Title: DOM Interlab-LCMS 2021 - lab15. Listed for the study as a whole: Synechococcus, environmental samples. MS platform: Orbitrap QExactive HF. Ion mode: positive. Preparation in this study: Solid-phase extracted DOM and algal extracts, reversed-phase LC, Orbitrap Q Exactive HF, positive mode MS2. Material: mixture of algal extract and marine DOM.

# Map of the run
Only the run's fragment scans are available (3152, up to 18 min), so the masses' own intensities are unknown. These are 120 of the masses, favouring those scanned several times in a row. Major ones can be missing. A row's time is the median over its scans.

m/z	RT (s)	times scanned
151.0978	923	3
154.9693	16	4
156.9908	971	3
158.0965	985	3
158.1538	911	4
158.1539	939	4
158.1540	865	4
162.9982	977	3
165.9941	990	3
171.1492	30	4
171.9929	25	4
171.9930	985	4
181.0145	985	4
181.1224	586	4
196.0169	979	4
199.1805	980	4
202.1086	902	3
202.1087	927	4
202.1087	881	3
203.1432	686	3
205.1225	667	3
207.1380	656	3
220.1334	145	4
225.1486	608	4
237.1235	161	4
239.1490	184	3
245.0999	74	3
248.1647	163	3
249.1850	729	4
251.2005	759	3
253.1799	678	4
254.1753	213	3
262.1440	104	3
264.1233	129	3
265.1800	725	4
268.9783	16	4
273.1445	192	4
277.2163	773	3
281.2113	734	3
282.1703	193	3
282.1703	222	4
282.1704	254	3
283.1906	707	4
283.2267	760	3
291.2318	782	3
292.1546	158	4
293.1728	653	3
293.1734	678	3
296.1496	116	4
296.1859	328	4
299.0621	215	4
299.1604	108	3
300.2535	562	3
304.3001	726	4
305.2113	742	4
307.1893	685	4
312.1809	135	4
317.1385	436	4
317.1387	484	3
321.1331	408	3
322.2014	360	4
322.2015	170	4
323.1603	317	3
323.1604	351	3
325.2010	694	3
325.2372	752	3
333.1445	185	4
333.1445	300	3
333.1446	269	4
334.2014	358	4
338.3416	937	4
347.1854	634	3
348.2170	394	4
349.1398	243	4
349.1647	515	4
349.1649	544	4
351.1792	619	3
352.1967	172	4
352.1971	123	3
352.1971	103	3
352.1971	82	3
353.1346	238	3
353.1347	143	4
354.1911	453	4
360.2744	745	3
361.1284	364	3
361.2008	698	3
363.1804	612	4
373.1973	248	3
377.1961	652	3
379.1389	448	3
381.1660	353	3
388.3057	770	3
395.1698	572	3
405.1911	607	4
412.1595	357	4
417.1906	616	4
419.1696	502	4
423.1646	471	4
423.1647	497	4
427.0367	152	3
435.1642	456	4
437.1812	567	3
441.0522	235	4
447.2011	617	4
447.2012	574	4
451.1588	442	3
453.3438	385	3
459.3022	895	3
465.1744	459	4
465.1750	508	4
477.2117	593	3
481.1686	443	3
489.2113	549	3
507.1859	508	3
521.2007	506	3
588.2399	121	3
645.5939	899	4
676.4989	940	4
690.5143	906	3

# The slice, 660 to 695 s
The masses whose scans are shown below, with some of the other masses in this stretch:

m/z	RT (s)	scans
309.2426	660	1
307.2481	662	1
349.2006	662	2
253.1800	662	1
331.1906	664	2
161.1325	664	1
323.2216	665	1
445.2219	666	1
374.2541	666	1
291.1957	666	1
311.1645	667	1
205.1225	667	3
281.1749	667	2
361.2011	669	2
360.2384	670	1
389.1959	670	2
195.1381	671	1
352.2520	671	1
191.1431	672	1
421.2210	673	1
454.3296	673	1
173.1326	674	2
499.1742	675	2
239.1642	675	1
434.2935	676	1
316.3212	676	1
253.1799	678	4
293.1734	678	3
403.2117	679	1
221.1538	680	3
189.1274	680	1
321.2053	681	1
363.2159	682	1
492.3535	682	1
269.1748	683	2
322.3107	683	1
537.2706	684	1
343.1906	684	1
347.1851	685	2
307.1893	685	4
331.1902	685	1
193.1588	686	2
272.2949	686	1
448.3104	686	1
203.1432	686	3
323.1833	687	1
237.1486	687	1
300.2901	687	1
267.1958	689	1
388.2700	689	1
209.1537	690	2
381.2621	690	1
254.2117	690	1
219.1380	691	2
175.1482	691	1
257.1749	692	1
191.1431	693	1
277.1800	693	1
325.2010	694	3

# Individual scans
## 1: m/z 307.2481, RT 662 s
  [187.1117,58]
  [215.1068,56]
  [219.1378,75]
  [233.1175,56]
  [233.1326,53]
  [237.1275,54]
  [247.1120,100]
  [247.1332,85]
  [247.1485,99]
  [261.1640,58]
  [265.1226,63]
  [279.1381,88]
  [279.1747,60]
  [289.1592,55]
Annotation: Ion formula probably C16H35O5+. The call may need more than this one scan.

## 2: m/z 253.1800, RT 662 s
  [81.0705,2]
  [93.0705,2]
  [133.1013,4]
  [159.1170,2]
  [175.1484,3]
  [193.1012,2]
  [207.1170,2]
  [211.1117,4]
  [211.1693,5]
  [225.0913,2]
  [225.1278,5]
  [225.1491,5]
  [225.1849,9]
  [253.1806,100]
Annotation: Composition C15H25O3+; not identified further.
Peak formulas, by exact mass:
  81.0705 = C6H9+
  93.0705 = C7H9+
  133.1013 = C10H13+
  159.1170 = C12H15+
  175.1484 = C13H19+ (loss of C2H6O3)
  211.1693 = C13H23O2+ (loss of C2H2O)
  225.1491 = C13H21O3+ (loss of C2H4)
  225.1849 = C14H25O2+ (loss of CO)
  253.1806 = C15H25O3+ (precursor)

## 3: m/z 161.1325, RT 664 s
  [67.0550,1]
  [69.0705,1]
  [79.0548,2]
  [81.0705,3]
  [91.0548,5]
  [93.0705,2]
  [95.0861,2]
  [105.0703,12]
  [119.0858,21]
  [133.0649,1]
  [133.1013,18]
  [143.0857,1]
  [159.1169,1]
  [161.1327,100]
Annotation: Composition C12H17+; not identified further.
Peak formulas, by exact mass:
  67.0550 = C5H7+ (loss of C7H10)
  69.0705 = C5H9+ (loss of C7H8)
  79.0548 = C6H7+ (loss of C6H10)
  81.0705 = C6H9+ (loss of C6H8)
  91.0548 = C7H7+ (loss of C5H10)
  93.0705 = C7H9+ (loss of C5H8)
  95.0861 = C7H11+ (loss of C5H6)
  105.0703 = C8H9+ (loss of C4H8)
  119.0858 = C9H11+ (loss of C3H6)
  133.1013 = C10H13+ (loss of C2H4)
  161.1327 = C12H17+ (precursor)

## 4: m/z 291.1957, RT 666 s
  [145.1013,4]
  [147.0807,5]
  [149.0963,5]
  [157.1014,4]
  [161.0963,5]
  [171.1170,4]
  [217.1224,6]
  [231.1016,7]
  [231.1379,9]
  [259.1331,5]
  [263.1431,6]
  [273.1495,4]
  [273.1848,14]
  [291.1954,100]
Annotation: Composition C18H27O3+; not identified further.
Peak formulas, by exact mass:
  145.1013 = C11H13+
  147.0807 = C10H11O+
  149.0963 = C10H13O+
  157.1014 = C12H13+
  161.0963 = C11H13O+
  171.1170 = C13H15+
  217.1224 = C14H17O2+ (loss of C4H10O)
  231.1379 = C15H19O2+ (loss of C3H8O)
  273.1848 = C18H25O2+ (loss of H2O)
  291.1954 = C18H27O3+ (precursor)

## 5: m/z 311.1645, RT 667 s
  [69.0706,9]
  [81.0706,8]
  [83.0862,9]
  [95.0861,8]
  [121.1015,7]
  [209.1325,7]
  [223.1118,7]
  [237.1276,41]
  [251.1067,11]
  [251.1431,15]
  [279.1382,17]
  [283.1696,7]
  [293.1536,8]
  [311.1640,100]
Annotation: Composition C20H23O3+; not identified further.
Peak formulas, by exact mass:
  69.0706 = C5H9+
  81.0706 = C6H9+
  83.0862 = C6H11+
  95.0861 = C7H11+
  121.1015 = C9H13+
  209.1325 = C16H17+
  223.1118 = C16H15O+ (loss of C4H8O2)
  237.1276 = C17H17O+ (loss of C3H6O2)
  251.1067 = C17H15O2+ (loss of C3H8O)
  251.1431 = C18H19O+ (loss of C2H4O2)
  279.1382 = C19H19O2+ (loss of CH4O)
  283.1696 = C19H23O2+ (loss of CO)
  293.1536 = C20H21O2+ (loss of H2O)
  311.1640 = C20H23O3+ (precursor)

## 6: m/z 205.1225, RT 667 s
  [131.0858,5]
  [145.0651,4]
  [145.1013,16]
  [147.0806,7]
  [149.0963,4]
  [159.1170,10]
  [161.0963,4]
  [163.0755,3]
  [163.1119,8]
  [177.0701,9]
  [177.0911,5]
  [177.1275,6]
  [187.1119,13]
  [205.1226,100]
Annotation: Composition C13H17O2+; not identified further.
Peak formulas, by exact mass:
  131.0858 = C10H11+ (loss of C3H6O2)
  145.0651 = C10H9O+ (loss of C3H8O)
  145.1013 = C11H13+ (loss of C2H4O2)
  147.0806 = C10H11O+ (loss of C3H6O)
  149.0963 = C10H13O+ (loss of C3H4O)
  159.1170 = C12H15+ (loss of CH2O2)
  161.0963 = C11H13O+ (loss of C2H4O)
  163.0755 = C10H11O2+ (loss of C3H6)
  163.1119 = C11H15O+ (loss of C2H2O)
  177.0911 = C11H13O2+ (loss of C2H4)
  177.1275 = C12H17O+ (loss of CO)
  187.1119 = C13H15O+ (loss of H2O)
  205.1226 = C13H17O2+ (precursor)

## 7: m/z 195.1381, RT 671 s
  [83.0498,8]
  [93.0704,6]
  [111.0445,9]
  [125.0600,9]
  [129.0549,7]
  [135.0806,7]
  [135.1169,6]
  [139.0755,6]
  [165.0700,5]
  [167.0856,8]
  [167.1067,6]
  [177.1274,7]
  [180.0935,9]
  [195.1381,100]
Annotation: Composition C12H19O2+; not identified further.
Peak formulas, by exact mass:
  83.0498 = C5H7O+
  93.0704 = C7H9+
  111.0445 = C6H7O2+ (loss of C6H12)
  125.0600 = C7H9O2+ (loss of C5H10)
  135.0806 = C9H11O+ (loss of C3H8O)
  135.1169 = C10H15+ (loss of C2H4O2)
  139.0755 = C8H11O2+ (loss of C4H8)
  167.1067 = C10H15O2+ (loss of C2H4)
  177.1274 = C12H17O+ (loss of H2O)
  195.1381 = C12H19O2+ (precursor)

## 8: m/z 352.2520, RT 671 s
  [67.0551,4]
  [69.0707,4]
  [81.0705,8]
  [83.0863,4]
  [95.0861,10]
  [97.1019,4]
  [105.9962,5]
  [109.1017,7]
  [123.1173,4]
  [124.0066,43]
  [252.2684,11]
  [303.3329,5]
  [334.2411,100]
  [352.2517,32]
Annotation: Ion C17H38NO4S+, likely [M+H]+ of C17H37NO4S; structure open.
Peak formulas, by exact mass:
  69.0707 = C5H9+
  81.0705 = C6H9+
  83.0863 = C6H11+
  95.0861 = C7H11+
  105.9962 = C2H4NO2S+
  109.1017 = C8H13+
  124.0066 = C2H6NO3S+
  252.2684 = C17H34N+
  334.2411 = C17H36NO3S+ (loss of H2O)
  352.2517 = C17H38NO4S+ (precursor)

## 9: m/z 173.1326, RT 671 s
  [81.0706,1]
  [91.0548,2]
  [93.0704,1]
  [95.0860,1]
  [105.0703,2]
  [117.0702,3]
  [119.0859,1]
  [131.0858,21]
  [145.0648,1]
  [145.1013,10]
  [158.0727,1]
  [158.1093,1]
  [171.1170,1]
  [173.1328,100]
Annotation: Composition C13H17+; not identified further.
Peak formulas, by exact mass:
  81.0706 = C6H9+ (loss of C7H8)
  91.0548 = C7H7+ (loss of C6H10)
  93.0704 = C7H9+ (loss of C6H8)
  105.0703 = C8H9+ (loss of C5H8)
  117.0702 = C9H9+ (loss of C4H8)
  119.0859 = C9H11+ (loss of C4H6)
  131.0858 = C10H11+ (loss of C3H6)
  145.1013 = C11H13+ (loss of C2H4)
  173.1328 = C13H17+ (precursor)

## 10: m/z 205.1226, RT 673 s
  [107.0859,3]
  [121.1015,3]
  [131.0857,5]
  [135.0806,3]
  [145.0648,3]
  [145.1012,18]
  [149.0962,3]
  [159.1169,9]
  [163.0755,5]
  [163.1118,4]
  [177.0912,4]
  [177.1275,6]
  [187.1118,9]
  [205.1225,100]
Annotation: Composition C13H17O2+; not identified further.
Peak formulas, by exact mass:
  107.0859 = C8H11+ (loss of C5H6O2)
  121.1015 = C9H13+ (loss of C4H4O2)
  131.0857 = C10H11+ (loss of C3H6O2)
  135.0806 = C9H11O+ (loss of C4H6O)
  145.0648 = C10H9O+ (loss of C3H8O)
  145.1012 = C11H13+ (loss of C2H4O2)
  149.0962 = C10H13O+ (loss of C3H4O)
  159.1169 = C12H15+ (loss of CH2O2)
  163.0755 = C10H11O2+ (loss of C3H6)
  163.1118 = C11H15O+ (loss of C2H2O)
  177.0912 = C11H13O2+ (loss of C2H4)
  177.1275 = C12H17O+ (loss of CO)
  187.1118 = C13H15O+ (loss of H2O)
  205.1225 = C13H17O2+ (precursor)

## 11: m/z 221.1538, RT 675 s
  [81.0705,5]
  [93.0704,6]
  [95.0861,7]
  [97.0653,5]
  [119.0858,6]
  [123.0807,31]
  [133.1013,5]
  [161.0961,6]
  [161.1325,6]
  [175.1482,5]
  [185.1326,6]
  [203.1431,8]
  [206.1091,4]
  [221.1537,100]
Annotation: Composition C14H21O2+; not identified further.
Peak formulas, by exact mass:
  81.0705 = C6H9+
  93.0704 = C7H9+
  95.0861 = C7H11+
  97.0653 = C6H9O+
  119.0858 = C9H11+
  123.0807 = C8H11O+ (loss of C6H10O)
  133.1013 = C10H13+ (loss of C4H8O2)
  161.0961 = C11H13O+ (loss of C3H8O)
  161.1325 = C12H17+ (loss of C2H4O2)
  175.1482 = C13H19+ (loss of CH2O2)
  185.1326 = C14H17+ (loss of 2 H2O)
  203.1431 = C14H19O+ (loss of H2O)
  221.1537 = C14H21O2+ (precursor)

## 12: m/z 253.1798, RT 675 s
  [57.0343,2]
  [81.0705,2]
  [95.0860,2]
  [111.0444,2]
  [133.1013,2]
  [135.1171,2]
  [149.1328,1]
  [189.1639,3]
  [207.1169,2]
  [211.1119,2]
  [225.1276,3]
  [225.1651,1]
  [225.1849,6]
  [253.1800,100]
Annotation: Composition C15H25O3+; not identified further.
Peak formulas, by exact mass:
  57.0343 = C3H5O+
  81.0705 = C6H9+
  95.0860 = C7H11+
  111.0444 = C6H7O2+
  133.1013 = C10H13+
  135.1171 = C10H15+
  149.1328 = C11H17+
  189.1639 = C14H21+ (loss of CH2O2 + H2O)
  225.1849 = C14H25O2+ (loss of CO)
  253.1800 = C15H25O3+ (precursor)

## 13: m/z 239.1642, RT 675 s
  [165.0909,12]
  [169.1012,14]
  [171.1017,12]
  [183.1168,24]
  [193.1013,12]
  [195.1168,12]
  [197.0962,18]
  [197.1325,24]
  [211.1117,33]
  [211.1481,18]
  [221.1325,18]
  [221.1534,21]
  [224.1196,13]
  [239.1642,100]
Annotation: Ion formula probably C14H23O3+.

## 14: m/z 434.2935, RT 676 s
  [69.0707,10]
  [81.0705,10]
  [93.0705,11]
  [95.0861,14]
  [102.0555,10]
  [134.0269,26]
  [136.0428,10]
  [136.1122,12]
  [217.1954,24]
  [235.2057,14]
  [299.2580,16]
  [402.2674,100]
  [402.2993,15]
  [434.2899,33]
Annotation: Ion C22H44NO5S+, likely [M+H]+ of C22H43NO5S; structure open.
Peak formulas, by exact mass:
  69.0707 = C5H9+
  81.0705 = C6H9+
  93.0705 = C7H9+
  95.0861 = C7H11+
  102.0555 = C4H8NO2+
  134.0269 = C4H8NO2S+
  136.0428 = C4H10NO2S+
  136.1122 = C9H14N+
  217.1954 = C16H25+
  235.2057 = C16H27O+
  299.2580 = C18H35O3+
  402.2674 = C21H40NO4S+ (loss of CH4O)
  434.2899 = C22H44NO5S+ (precursor)

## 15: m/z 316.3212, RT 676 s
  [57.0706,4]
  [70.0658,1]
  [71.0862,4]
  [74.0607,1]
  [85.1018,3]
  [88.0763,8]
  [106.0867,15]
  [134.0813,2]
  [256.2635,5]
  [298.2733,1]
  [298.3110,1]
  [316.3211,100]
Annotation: Composition C19H42NO2+; not identified further.
Peak formulas, by exact mass:
  57.0706 = C4H9+
  71.0862 = C5H11+
  85.1018 = C6H13+
  256.2635 = C16H34NO+ (loss of C3H8O)
  316.3211 = C19H42NO2+ (precursor)

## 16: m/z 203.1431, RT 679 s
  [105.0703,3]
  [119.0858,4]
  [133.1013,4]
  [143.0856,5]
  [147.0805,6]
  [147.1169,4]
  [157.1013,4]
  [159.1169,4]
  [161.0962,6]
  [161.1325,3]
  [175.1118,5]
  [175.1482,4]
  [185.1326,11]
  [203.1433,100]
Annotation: Composition C14H19O+; not identified further.
Peak formulas, by exact mass:
  105.0703 = C8H9+ (loss of C6H10O)
  119.0858 = C9H11+ (loss of C5H8O)
  133.1013 = C10H13+ (loss of C4H6O)
  143.0856 = C11H11+ (loss of C3H8O)
  147.0805 = C10H11O+ (loss of C4H8)
  147.1169 = C11H15+ (loss of C3H4O)
  157.1013 = C12H13+ (loss of C2H6O)
  159.1169 = C12H15+ (loss of C2H4O)
  161.0962 = C11H13O+ (loss of C3H6)
  161.1325 = C12H17+ (loss of C2H2O)
  175.1118 = C12H15O+ (loss of C2H4)
  175.1482 = C13H19+ (loss of CO)
  185.1326 = C14H17+ (loss of H2O)
  203.1433 = C14H19O+ (precursor)

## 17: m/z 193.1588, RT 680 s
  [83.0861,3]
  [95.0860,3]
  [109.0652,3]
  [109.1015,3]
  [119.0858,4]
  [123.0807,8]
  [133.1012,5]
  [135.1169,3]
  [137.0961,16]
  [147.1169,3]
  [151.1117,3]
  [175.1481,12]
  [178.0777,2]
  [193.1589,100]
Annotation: Level 3: related to the [M+H]+ ion of alpha-Cyperone, C=C(C)C1C=C2C(C)C(=O)CCC2(C)CC1, with -C2H2 (-26.0157 Da). That gives C13H20O ([M+H]+). Most simply C2H2 fewer, position undetermined. The formula is firmer than the structure.
Peak formulas, by exact mass:
  83.0861 = C6H11+
  95.0860 = C7H11+ (loss of C6H10O)
  109.0652 = C7H9O+ (loss of C6H12)
  109.1015 = C8H13+ (loss of C5H8O)
  119.0858 = C9H11+ (loss of C4H10O)
  123.0807 = C8H11O+ (loss of C5H10)
  133.1012 = C10H13+ (loss of C3H8O)
  135.1169 = C10H15+ (loss of C3H6O)
  137.0961 = C9H13O+ (loss of C4H8)
  147.1169 = C11H15+ (loss of C2H6O)
  151.1117 = C10H15O+ (loss of C3H6)
  175.1481 = C13H19+ (loss of H2O)
  193.1589 = C13H21O+ (precursor)

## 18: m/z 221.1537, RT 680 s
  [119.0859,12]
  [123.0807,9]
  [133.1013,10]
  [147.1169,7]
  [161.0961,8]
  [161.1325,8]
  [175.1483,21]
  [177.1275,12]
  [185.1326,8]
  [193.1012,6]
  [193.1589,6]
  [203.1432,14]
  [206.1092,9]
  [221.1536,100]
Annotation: Composition C14H21O2+; not identified further.
Peak formulas, by exact mass:
  119.0859 = C9H11+
  123.0807 = C8H11O+ (loss of C6H10O)
  133.1013 = C10H13+ (loss of C4H8O2)
  147.1169 = C11H15+ (loss of C3H6O2)
  161.0961 = C11H13O+ (loss of C3H8O)
  161.1325 = C12H17+ (loss of C2H4O2)
  175.1483 = C13H19+ (loss of CH2O2)
  177.1275 = C12H17O+ (loss of C2H4O)
  185.1326 = C14H17+ (loss of 2 H2O)
  193.1589 = C13H21O+ (loss of CO)
  203.1432 = C14H19O+ (loss of H2O)
  221.1536 = C14H21O2+ (precursor)

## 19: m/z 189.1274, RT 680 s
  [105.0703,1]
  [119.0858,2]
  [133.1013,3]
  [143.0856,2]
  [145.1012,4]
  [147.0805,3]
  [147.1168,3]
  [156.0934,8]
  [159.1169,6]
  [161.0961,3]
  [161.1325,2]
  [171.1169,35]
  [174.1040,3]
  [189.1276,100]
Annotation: Composition C13H17O+; not identified further.
Peak formulas, by exact mass:
  105.0703 = C8H9+ (loss of C5H8O)
  119.0858 = C9H11+ (loss of C4H6O)
  133.1013 = C10H13+ (loss of C3H4O)
  143.0856 = C11H11+ (loss of C2H6O)
  145.1012 = C11H13+ (loss of C2H4O)
  147.0805 = C10H11O+ (loss of C3H6)
  147.1168 = C11H15+ (loss of C2H2O)
  156.0934 = C12H12+•
  159.1169 = C12H15+ (loss of CH2O)
  161.0961 = C11H13O+ (loss of C2H4)
  161.1325 = C12H17+ (loss of CO)
  171.1169 = C13H15+ (loss of H2O)
  189.1276 = C13H17O+ (precursor)

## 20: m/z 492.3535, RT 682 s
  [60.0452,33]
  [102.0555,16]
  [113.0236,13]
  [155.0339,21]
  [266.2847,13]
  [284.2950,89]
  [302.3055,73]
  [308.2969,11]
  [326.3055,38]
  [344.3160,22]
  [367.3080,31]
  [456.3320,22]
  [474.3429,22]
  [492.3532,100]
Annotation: Ion C25H50NO8+, likely [M+H]+ of C25H49NO8; structure open.
Peak formulas, by exact mass:
  60.0452 = C2H6NO+
  102.0555 = C4H8NO2+
  113.0236 = C5H5O3+
  155.0339 = C7H7O4+
  266.2847 = C18H36N+
  284.2950 = C18H38NO+
  302.3055 = C18H40NO2+
  326.3055 = C20H40NO2+
  344.3160 = C20H42NO3+
  456.3320 = C25H46NO6+ (loss of 2 H2O)
  474.3429 = C25H48NO7+ (loss of H2O)
  492.3532 = C25H50NO8+ (precursor)

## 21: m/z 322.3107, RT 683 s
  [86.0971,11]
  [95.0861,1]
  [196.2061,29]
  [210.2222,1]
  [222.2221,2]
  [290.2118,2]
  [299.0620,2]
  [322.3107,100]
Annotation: Ion formula probably C21H40NO+.
Peak formulas, by exact mass:
  86.0971 = C5H12N+
  196.2061 = C13H26N+
  222.2221 = C15H28N+
  322.3107 = C21H40NO+ (precursor)

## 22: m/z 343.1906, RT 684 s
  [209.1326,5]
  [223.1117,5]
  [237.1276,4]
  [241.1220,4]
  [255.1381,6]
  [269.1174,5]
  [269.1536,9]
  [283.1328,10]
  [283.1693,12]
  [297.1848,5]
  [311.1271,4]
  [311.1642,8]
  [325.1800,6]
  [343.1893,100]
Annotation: Composition C21H27O4+; not identified further.
Peak formulas, by exact mass:
  209.1326 = C16H17+
  223.1117 = C16H15O+
  237.1276 = C17H17O+
  241.1220 = C16H17O2+
  255.1381 = C17H19O2+ (loss of C4H8O2)
  269.1174 = C17H17O3+ (loss of C4H10O)
  269.1536 = C18H21O2+ (loss of C3H6O2)
  283.1328 = C18H19O3+ (loss of C3H8O)
  283.1693 = C19H23O2+ (loss of C2H4O2)
  297.1848 = C20H25O2+ (loss of CH2O2)
  311.1642 = C20H23O3+ (loss of CH4O)
  325.1800 = C21H25O3+ (loss of H2O)
  343.1893 = C21H27O4+ (precursor)

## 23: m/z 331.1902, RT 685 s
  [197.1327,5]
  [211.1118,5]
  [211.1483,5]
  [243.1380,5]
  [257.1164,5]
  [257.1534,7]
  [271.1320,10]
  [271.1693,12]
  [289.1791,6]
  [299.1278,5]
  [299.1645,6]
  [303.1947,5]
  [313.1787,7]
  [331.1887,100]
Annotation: Mass differences fit CH4O to 299.1645, C2H2O to 289.1791, C2H4O2 to 271.1693.

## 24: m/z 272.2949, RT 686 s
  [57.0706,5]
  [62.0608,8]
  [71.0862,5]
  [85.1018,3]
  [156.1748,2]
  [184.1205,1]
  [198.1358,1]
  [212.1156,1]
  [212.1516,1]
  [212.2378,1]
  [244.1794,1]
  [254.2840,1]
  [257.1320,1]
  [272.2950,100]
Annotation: Ion C17H38NO+, likely [M+H]+ of C17H37NO; structure open.
Chance of each structure for C17H37NO [M+H]+:
  CCCCCCCCCCCCCC(C)NCCO (in silico), p=12%
  2-pentadecoxyethanamine, CCCCCCCCCCCCCCCOCCN, p=10%
  other, p=78%
Peak formulas, by exact mass:
  57.0706 = C4H9+
  62.0608 = C2H8NO+
  71.0862 = C5H11+
  85.1018 = C6H13+
  156.1748 = C10H22N+
  212.2378 = C14H30N+ (loss of C3H8O)
  254.2840 = C17H36N+ (loss of H2O)
  272.2950 = C17H38NO+ (precursor)

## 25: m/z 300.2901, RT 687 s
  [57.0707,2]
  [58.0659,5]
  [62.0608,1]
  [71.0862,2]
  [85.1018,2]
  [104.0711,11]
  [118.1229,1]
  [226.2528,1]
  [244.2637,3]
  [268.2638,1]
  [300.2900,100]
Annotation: Composition C18H38NO2+; not identified further.
Chance of each structure:
  laurcetium, CCCCCCCCCCCC[N+](C)(C)CC(=O)OCC as [M]+, p=6%
  carboxymethyl-dimethyl-tetradecylazanium, CCCCCCCCCCCCCC[N+](C)(C)CC(=O)O as [M+H]+, p=4%
  other, p=90%
Peak formulas, by exact mass:
  57.0707 = C4H9+
  58.0659 = C3H8N+
  62.0608 = C2H8NO+
  71.0862 = C5H11+
  85.1018 = C6H13+
  104.0711 = C4H10NO2+
  118.1229 = C6H16NO+
  226.2528 = C15H32N+ (loss of C3H6O2)
  244.2637 = C15H34NO+ (loss of C3H4O)
  268.2638 = C17H34NO+ (loss of CH4O)
  300.2900 = C18H38NO2+ (precursor)

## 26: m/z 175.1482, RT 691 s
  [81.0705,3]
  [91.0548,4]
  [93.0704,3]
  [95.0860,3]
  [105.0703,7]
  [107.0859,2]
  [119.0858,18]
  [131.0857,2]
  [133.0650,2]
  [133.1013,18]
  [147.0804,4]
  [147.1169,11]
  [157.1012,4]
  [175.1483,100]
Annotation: Composition C13H19+; not identified further.
Chance of each structure for C13H20O [M+H-H2O]+:
  2,5,5-trimethyl-1,3,6,7-tetrahydronaphthalen-2-ol, CC1(O)CC=C2C(=CCCC2(C)C)C1, p=12%
  CC1=CC2=CC(O)CC(C)(C)C2CC1 (in silico), p=3%
  other, p=85%
Peak formulas, by exact mass:
  81.0705 = C6H9+ (loss of C7H10)
  91.0548 = C7H7+ (loss of C6H12)
  93.0704 = C7H9+ (loss of C6H10)
  95.0860 = C7H11+ (loss of C6H8)
  105.0703 = C8H9+ (loss of C5H10)
  107.0859 = C8H11+ (loss of C5H8)
  119.0858 = C9H11+ (loss of C4H8)
  131.0857 = C10H11+ (loss of C3H8)
  133.1013 = C10H13+ (loss of C3H6)
  147.1169 = C11H15+ (loss of C2H4)
  175.1483 = C13H19+ (precursor)

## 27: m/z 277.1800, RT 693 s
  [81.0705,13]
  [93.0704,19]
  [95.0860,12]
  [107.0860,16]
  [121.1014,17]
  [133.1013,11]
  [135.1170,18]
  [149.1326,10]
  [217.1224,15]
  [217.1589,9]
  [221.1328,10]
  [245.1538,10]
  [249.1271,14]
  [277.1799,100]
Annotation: Composition C17H25O3+; not identified further.
Peak formulas, by exact mass:
  81.0705 = C6H9+
  93.0704 = C7H9+
  95.0860 = C7H11+
  107.0860 = C8H11+
  121.1014 = C9H13+
  133.1013 = C10H13+
  135.1170 = C10H15+
  149.1326 = C11H17+
  217.1224 = C14H17O2+ (loss of C3H8O)
  217.1589 = C15H21O+ (loss of C2H4O2)
  245.1538 = C16H21O2+ (loss of CH4O)
  277.1799 = C17H25O3+ (precursor)

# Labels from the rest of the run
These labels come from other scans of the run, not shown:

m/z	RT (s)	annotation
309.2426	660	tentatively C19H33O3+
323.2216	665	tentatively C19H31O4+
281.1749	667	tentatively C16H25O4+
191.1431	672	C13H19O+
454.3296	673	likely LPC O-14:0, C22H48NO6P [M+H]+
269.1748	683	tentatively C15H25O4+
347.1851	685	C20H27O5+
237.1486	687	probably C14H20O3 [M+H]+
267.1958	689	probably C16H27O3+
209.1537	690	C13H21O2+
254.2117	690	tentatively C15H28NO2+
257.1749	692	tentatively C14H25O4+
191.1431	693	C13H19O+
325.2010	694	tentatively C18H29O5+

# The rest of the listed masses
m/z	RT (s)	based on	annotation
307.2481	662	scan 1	tentatively C16H35O5+
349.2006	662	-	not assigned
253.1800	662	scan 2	C15H25O3+
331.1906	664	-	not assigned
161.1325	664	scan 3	C12H17+, in a PEG-type series, so probably a contaminant
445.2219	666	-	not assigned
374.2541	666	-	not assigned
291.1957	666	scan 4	C18H27O3+
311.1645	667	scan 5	C20H23O3+
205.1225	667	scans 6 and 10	C13H17O2+
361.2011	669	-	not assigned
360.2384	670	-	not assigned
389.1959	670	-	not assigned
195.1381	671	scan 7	C12H19O2+
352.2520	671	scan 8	probably C17H37NO4S [M+H]+
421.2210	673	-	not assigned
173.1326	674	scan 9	C13H17+
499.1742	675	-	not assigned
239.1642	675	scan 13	tentatively C14H23O3+
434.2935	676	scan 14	probably C22H43NO5S [M+H]+
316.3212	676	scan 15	C19H42NO2+
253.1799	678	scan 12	C15H25O3+
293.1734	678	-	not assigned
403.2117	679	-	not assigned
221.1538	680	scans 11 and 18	C14H21O2+
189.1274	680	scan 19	C13H17O+
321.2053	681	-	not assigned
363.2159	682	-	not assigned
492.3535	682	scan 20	probably C25H49NO8 [M+H]+
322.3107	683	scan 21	tentatively C21H40NO+
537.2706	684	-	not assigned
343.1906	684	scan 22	C21H27O4+
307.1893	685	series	probably an ethoxylated polymer, in a series 44.026 Da apart in neutral mass
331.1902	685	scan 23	not assigned
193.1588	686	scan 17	probably C13H20O [M+H]+
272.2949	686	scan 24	probably C17H37NO [M+H]+
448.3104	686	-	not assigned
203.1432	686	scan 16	C14H19O+
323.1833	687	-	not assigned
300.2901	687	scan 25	C18H38NO2+
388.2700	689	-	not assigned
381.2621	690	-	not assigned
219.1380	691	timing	probably [M+H-H2O]+ of the molecule that gives 237.1486 (C14H20O3)
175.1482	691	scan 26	C13H19+
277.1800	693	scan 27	C17H25O3+

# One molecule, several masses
- At 687 s, 2 masses probably come from one molecule, C14H20O3: 237.1486 [M+H]+ and 219.1380 [M+H-H2O]+.